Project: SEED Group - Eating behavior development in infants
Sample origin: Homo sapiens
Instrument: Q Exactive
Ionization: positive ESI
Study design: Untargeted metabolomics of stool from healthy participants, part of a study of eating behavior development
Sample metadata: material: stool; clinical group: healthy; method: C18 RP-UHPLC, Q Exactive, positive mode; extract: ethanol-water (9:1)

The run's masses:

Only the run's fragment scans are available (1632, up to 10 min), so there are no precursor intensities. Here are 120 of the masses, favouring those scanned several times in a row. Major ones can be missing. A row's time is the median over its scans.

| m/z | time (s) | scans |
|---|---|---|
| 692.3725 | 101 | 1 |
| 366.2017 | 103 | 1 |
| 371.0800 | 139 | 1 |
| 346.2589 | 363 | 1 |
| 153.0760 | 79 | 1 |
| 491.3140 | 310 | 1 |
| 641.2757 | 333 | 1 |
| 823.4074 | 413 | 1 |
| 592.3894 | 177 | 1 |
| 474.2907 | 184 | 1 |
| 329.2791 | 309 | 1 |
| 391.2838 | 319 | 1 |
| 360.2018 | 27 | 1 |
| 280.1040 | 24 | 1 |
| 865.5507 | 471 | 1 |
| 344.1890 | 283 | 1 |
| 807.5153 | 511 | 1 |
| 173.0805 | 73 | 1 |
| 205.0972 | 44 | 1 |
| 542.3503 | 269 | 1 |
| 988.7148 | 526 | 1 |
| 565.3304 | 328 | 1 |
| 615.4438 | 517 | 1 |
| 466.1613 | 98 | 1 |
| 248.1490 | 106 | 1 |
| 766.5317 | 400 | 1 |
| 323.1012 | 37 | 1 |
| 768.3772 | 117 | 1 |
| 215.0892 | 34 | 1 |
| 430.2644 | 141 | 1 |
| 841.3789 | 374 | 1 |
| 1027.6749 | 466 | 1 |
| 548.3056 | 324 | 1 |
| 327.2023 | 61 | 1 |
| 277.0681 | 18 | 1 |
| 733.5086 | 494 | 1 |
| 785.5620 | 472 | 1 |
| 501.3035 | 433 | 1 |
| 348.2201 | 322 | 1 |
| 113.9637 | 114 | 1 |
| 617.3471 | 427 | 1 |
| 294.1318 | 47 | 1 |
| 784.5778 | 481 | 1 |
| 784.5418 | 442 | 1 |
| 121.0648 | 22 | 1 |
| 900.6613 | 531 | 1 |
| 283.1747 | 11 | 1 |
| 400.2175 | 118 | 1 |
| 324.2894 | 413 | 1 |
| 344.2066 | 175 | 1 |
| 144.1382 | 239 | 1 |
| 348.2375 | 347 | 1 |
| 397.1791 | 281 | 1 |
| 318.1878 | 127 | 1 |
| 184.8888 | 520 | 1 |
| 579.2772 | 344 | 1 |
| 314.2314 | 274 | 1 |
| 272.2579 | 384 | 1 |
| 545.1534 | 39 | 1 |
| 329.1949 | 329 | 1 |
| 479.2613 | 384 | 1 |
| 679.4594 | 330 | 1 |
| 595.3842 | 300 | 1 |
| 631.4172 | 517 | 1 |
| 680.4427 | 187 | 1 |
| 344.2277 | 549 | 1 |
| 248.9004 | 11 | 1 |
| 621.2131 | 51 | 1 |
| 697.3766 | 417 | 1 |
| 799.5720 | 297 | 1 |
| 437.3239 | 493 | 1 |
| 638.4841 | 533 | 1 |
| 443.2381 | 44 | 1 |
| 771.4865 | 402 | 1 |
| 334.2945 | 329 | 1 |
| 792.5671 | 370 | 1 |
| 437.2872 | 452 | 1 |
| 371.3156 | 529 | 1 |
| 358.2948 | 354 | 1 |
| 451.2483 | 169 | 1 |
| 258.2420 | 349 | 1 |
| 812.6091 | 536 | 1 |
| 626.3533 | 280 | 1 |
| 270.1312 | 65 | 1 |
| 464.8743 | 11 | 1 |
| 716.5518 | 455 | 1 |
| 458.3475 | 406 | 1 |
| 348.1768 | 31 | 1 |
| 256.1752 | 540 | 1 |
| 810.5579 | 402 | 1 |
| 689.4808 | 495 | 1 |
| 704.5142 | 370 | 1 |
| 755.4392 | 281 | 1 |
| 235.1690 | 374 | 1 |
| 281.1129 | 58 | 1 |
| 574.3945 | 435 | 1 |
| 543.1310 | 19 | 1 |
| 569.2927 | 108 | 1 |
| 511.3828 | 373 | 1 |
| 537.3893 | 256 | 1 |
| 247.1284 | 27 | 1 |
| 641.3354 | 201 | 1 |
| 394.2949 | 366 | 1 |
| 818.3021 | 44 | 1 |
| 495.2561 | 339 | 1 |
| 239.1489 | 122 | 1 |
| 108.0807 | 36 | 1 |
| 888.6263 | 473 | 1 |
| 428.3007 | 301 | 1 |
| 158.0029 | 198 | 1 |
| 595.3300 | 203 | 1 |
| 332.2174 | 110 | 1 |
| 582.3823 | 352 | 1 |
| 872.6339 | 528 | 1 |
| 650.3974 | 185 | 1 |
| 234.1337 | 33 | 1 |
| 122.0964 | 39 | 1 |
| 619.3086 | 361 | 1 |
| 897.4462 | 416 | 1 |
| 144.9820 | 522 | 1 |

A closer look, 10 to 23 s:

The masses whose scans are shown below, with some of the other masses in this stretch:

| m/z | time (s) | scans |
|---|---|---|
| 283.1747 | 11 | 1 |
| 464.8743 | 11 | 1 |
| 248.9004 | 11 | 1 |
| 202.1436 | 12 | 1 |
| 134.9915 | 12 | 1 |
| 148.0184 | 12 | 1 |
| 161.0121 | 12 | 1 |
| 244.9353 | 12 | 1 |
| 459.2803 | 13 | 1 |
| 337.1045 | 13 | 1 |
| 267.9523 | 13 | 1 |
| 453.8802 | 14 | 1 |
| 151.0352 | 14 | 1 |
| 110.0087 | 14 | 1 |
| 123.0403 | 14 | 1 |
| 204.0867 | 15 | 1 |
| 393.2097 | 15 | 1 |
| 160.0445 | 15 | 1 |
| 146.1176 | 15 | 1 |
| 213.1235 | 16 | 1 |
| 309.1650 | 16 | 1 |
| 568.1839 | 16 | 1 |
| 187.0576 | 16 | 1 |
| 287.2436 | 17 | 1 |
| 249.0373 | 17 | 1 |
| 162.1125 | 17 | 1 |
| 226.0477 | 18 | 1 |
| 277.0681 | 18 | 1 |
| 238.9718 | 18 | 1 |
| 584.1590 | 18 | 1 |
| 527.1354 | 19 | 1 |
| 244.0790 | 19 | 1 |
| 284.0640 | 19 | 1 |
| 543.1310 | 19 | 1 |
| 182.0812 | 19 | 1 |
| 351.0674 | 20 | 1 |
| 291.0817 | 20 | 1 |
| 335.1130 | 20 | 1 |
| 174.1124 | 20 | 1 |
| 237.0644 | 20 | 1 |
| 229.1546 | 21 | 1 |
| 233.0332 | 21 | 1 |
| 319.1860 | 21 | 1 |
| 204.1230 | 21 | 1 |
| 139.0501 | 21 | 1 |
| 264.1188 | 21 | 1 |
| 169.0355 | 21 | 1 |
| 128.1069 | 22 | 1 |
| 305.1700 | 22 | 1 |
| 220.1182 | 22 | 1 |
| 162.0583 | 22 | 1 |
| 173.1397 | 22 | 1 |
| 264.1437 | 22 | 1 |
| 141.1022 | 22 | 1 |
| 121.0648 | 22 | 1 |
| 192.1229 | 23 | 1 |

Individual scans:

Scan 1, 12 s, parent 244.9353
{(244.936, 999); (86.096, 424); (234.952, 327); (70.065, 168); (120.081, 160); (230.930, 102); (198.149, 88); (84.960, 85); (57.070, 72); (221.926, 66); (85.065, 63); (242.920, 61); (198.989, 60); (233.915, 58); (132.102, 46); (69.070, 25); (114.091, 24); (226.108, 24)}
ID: Likely inorganic or metal-containing ion. A better scan would help confirm this. Confidence 0.78.

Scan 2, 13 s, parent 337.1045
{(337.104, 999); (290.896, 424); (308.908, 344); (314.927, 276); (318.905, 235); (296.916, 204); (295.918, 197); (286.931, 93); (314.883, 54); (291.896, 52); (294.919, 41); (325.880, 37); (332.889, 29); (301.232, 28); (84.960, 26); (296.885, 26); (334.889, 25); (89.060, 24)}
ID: Ion formula probably C18H18NaO5+. This ion alone may not settle the call. Much of the strong signal is not assigned to this ion.

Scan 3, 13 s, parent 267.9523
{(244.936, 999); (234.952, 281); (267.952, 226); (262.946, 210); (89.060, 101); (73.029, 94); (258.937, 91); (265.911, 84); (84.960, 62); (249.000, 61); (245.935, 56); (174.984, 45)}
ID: Likely inorganic or metal-containing ion. Confidence 0.80.

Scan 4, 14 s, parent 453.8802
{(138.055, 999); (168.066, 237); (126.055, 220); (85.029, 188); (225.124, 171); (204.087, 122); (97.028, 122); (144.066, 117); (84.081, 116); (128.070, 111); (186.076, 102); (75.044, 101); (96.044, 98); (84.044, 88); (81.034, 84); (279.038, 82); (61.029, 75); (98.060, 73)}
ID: Likely inorganic or metal-containing ion. A better scan would help confirm this. Confidence 0.78.

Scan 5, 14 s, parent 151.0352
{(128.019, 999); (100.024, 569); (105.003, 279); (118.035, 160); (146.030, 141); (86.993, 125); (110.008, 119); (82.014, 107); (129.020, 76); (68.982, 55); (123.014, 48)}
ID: Probably not a sample metabolite as such: magnesium adduct ion, MgC5H7N2O2+. Confidence 0.79.

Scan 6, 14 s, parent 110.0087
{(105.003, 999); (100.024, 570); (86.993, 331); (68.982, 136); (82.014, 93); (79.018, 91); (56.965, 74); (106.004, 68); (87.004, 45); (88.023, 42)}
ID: Probably not a sample metabolite as such: magnesium adduct ion, MgC3H4NO2+. Confidence 0.97.

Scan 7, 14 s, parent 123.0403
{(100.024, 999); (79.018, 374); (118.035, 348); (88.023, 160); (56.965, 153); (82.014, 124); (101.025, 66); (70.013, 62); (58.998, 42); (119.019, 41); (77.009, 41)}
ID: Probably not a sample metabolite as such: magnesium adduct ion, MgC4H7N2O+. A better scan would help confirm this. Confidence 0.90.

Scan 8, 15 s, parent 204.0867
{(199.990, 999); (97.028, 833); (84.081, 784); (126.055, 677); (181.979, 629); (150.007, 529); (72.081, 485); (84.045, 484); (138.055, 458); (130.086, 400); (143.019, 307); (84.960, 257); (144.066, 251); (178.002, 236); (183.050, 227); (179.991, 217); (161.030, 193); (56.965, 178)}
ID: Ion C8H14NO5+, likely [M+H]+ of C8H13NO5; structure open.

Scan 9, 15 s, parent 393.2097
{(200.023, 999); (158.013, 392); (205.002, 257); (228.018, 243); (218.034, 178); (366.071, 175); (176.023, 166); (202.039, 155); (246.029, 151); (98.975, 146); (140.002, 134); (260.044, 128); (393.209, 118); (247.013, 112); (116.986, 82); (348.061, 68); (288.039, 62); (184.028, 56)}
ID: Ion formula C16H34NaO9+; adduct and structure open. This ion alone may not settle the call.

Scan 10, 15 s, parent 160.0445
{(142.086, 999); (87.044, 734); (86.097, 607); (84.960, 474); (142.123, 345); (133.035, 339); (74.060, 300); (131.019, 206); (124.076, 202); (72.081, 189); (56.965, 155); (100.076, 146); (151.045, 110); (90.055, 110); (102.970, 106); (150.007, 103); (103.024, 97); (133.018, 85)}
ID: Losses from the precursor: HCN to 133.035. Fragments with one fitting formula: 100.076 C5H10NO+, 90.055 C3H8NO2+, 87.044 C4H7O2+, 74.060 C3H8NO+, 72.081 C4H10N+.

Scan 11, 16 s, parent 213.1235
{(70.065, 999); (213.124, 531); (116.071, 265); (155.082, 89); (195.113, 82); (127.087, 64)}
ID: [M+H]+ of C10H16N2O3; probably Pro-Pro, O=C(O)C1CCCN1C(=O)C1CCCN1 or a near isomer. Confidence 0.72.
Annotated peaks: m/z 70.065 C4H8N+ | m/z 116.071 C5H10NO2+ | m/z 127.087 C6H11N2O+ | m/z 155.082 C7H11N2O2+ | m/z 195.113 C10H15N2O2+ | m/z 213.124 C10H17N2O3+ (precursor)

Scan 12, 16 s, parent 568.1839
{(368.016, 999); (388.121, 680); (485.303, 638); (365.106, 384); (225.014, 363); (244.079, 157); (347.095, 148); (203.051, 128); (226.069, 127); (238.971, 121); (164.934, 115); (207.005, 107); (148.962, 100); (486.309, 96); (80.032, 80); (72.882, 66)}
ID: Losses from the precursor: C6H12O6 to 388.121, C8H13NO5 to 365.106, C12H20O10 to 244.079.

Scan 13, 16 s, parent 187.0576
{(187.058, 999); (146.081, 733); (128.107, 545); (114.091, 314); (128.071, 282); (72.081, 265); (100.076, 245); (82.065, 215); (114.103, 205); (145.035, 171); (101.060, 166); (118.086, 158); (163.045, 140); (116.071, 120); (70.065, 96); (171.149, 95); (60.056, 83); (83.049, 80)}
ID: Fragments with one fitting formula: 101.060 C5H9O2+, 82.065 C5H8N+.

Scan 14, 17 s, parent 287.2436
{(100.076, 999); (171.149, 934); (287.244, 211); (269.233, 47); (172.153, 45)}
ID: [M+H]+ of C14H30N4O2, probably N1,N12-Diacetylspermine, CC(=O)NCCCNCCCCNCCCNC(C)=O. Confidence 0.73. Likely class: Carboximidic acids and derivatives.
Annotated peaks: m/z 100.076 C5H10NO+ | m/z 171.149 C9H19N2O+ | m/z 269.233 C14H29N4O+ | m/z 287.244 C14H31N4O2+ (precursor)
Structure candidates for C14H30N4O2 [M+H]+, most likely first: 0.73 N1,N12-Diacetylspermine, CC(=O)NCCCNCCCCNCCCNC(C)=O | 0.27 not listed

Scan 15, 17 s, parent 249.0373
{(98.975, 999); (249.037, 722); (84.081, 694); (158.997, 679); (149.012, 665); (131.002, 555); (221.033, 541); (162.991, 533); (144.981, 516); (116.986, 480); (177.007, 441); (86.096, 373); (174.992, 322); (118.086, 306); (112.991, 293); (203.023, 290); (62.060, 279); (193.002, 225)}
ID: Fragments with one fitting formula: 62.060 C2H8NO+.

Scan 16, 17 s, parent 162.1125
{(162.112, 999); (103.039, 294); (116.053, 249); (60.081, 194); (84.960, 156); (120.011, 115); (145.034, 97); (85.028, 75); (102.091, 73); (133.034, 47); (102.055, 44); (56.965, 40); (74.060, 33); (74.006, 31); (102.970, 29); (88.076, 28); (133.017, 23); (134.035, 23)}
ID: Ion formula C7H16NO3+; adduct and structure open.

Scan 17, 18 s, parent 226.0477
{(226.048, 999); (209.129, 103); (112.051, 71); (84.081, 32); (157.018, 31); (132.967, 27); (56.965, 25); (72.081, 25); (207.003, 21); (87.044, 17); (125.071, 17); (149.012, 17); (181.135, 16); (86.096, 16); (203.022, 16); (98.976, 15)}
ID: Fragments with one fitting formula: 112.051 C4H6N3O+, 87.044 C4H7O2+, 86.096 C5H12N+, 84.081 C5H10N+, 72.081 C4H10N+.

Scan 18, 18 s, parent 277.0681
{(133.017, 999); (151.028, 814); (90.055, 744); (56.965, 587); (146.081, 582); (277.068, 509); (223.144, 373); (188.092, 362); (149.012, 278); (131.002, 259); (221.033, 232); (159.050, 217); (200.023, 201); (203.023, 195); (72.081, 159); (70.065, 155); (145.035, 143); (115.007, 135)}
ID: Probably not a sample metabolite as such: calcium adduct ion, CaC6H18N2O6Na+. Confidence 0.53.

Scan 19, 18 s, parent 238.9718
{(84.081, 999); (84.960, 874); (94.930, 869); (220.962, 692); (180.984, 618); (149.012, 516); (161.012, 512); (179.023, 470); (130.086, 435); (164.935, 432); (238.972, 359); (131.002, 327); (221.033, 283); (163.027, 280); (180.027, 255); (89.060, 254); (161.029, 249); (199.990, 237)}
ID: Losses from the precursor: H2O to 220.962.

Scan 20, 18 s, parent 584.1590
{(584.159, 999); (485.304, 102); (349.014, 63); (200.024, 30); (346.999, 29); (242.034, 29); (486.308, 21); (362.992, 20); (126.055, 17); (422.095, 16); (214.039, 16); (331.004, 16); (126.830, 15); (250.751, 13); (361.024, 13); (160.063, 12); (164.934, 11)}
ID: Ion formula probably C20H35KNO16+. A better scan would help confirm this.

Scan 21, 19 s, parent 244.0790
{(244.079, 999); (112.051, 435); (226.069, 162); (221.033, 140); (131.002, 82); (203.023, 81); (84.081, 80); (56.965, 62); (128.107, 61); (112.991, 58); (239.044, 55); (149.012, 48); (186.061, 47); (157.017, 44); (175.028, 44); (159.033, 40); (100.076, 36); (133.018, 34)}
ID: Ion formula probably C8H15NNaO6+. A better scan would help confirm this.

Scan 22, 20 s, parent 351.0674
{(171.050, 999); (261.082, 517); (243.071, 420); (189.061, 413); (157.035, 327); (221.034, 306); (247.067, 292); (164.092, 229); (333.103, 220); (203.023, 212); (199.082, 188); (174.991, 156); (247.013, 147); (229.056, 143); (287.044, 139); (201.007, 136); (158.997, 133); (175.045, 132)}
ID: Not annotated.

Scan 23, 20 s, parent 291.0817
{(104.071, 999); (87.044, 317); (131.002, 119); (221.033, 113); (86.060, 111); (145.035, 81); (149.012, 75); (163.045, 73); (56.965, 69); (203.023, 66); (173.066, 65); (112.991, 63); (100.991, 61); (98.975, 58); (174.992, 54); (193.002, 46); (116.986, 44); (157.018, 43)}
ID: Fragments with one fitting formula: 104.071 C4H10NO2+, 87.044 C4H7O2+, 86.060 C4H8NO+.

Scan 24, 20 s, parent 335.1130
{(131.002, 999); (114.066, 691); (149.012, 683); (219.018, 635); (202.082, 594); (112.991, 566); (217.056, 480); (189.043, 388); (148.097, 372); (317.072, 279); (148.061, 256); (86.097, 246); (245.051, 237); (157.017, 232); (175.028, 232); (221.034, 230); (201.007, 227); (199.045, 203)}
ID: Fragments with one fitting formula: 148.097 C6H14NO3+, 148.061 C5H10NO4+, 114.066 C4H8N3O+, 86.097 C5H12N+.

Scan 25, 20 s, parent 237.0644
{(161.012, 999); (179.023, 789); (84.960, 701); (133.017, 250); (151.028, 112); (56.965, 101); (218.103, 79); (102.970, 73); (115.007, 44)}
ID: Probably not a sample metabolite as such: calcium adduct ion, CaC7H17O6+. Confidence 0.95.

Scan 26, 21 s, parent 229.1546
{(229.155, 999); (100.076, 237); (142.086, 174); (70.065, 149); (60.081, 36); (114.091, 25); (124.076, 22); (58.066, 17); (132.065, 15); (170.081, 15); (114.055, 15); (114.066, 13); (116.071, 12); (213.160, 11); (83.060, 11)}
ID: Tentatively Tmap, CC(C(=O)N1CCCC1C(=O)[O-])[N+](C)(C)C (C11H21N2O3, [M]+). Confidence 0.68. Likely class: Carboxylic acids and derivatives.
Annotated peaks: m/z 58.066 C3H8N+ | m/z 60.081 C3H10N+ | m/z 70.065 C4H8N+ | m/z 83.060 C4H7N2+ | m/z 100.076 C5H10NO+ | m/z 114.055 C5H8NO2+ | m/z 114.091 C6H12NO+ | m/z 116.071 C5H10NO2+ | m/z 124.076 C7H10NO+ | m/z 132.065 C5H10NO3+ | m/z 142.086 C7H12NO2+ | m/z 170.081 C8H12NO3+ | m/z 229.155 C11H21N2O3+ (precursor)
Structure candidates for C11H20N2O3 [M]+, most likely first: 0.68 Tmap, CC(C(=O)N1CCCC1C(=O)[O-])[N+](C)(C)C | 0.32 not listed

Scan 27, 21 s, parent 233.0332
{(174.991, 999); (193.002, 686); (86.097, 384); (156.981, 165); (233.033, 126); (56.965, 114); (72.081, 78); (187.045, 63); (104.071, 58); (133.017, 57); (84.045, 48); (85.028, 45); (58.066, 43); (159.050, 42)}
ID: Likely metal adduct ion. Confidence 0.55.

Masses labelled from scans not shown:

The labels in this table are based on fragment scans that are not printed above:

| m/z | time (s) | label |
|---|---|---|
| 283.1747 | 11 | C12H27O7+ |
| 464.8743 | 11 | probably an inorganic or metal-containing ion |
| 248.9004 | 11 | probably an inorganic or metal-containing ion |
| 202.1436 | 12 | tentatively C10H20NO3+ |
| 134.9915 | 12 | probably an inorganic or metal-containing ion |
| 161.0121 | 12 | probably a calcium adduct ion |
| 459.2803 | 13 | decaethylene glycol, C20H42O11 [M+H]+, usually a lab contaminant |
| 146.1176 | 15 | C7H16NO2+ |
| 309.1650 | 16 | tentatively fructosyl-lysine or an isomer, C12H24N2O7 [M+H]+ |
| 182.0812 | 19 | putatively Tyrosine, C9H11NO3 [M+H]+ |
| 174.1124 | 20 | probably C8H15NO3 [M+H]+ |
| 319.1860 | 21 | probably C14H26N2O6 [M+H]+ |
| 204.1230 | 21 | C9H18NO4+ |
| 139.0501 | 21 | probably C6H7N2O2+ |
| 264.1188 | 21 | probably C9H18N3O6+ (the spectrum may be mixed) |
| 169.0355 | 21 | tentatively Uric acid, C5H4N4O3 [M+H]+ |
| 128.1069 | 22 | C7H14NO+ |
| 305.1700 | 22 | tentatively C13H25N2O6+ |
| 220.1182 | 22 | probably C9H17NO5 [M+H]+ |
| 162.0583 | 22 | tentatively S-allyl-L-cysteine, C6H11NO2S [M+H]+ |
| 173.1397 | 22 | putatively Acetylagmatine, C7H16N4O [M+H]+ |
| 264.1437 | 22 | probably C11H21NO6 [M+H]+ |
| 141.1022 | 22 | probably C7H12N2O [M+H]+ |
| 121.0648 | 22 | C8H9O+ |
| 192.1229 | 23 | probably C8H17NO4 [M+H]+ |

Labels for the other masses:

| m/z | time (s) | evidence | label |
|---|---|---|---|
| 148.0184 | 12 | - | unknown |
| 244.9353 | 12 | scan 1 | probably an inorganic or metal-containing ion |
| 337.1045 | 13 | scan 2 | tentatively C18H18NaO5+ (the spectrum may be mixed) |
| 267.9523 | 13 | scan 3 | probably an inorganic or metal-containing ion |
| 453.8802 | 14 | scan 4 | probably an inorganic or metal-containing ion |
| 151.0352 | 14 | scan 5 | probably a magnesium adduct ion |
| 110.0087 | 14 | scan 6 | probably a magnesium adduct ion |
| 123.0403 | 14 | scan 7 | probably a magnesium adduct ion |
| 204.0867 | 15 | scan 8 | probably C8H13NO5 [M+H]+ |
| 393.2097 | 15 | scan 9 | probably C16H34NaO9+ |
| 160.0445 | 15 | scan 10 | unknown |
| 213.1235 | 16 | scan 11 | likely Pro-Pro or an isomer, C10H16N2O3 [M+H]+ |
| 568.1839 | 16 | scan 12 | unknown |
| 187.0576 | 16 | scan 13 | unknown |
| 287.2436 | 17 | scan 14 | likely N1,N12-Diacetylspermine, C14H30N4O2 [M+H]+ |
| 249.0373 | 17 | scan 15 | unknown |
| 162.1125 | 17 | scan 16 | probably C7H16NO3+ |
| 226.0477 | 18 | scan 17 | unknown |
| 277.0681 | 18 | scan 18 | probably a calcium adduct ion |
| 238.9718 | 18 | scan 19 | unknown |
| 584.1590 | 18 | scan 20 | tentatively C20H35KNO16+ |
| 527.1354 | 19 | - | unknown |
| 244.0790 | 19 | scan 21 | tentatively C8H15NNaO6+ |
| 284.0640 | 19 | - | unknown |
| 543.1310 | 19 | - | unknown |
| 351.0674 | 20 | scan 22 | unknown |
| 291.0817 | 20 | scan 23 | unknown |
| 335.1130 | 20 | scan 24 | unknown |
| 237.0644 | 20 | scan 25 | probably a calcium adduct ion |
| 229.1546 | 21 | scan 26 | tentatively Tmap, C11H21N2O3 [M]+ |
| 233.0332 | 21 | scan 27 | probably a metal adduct ion |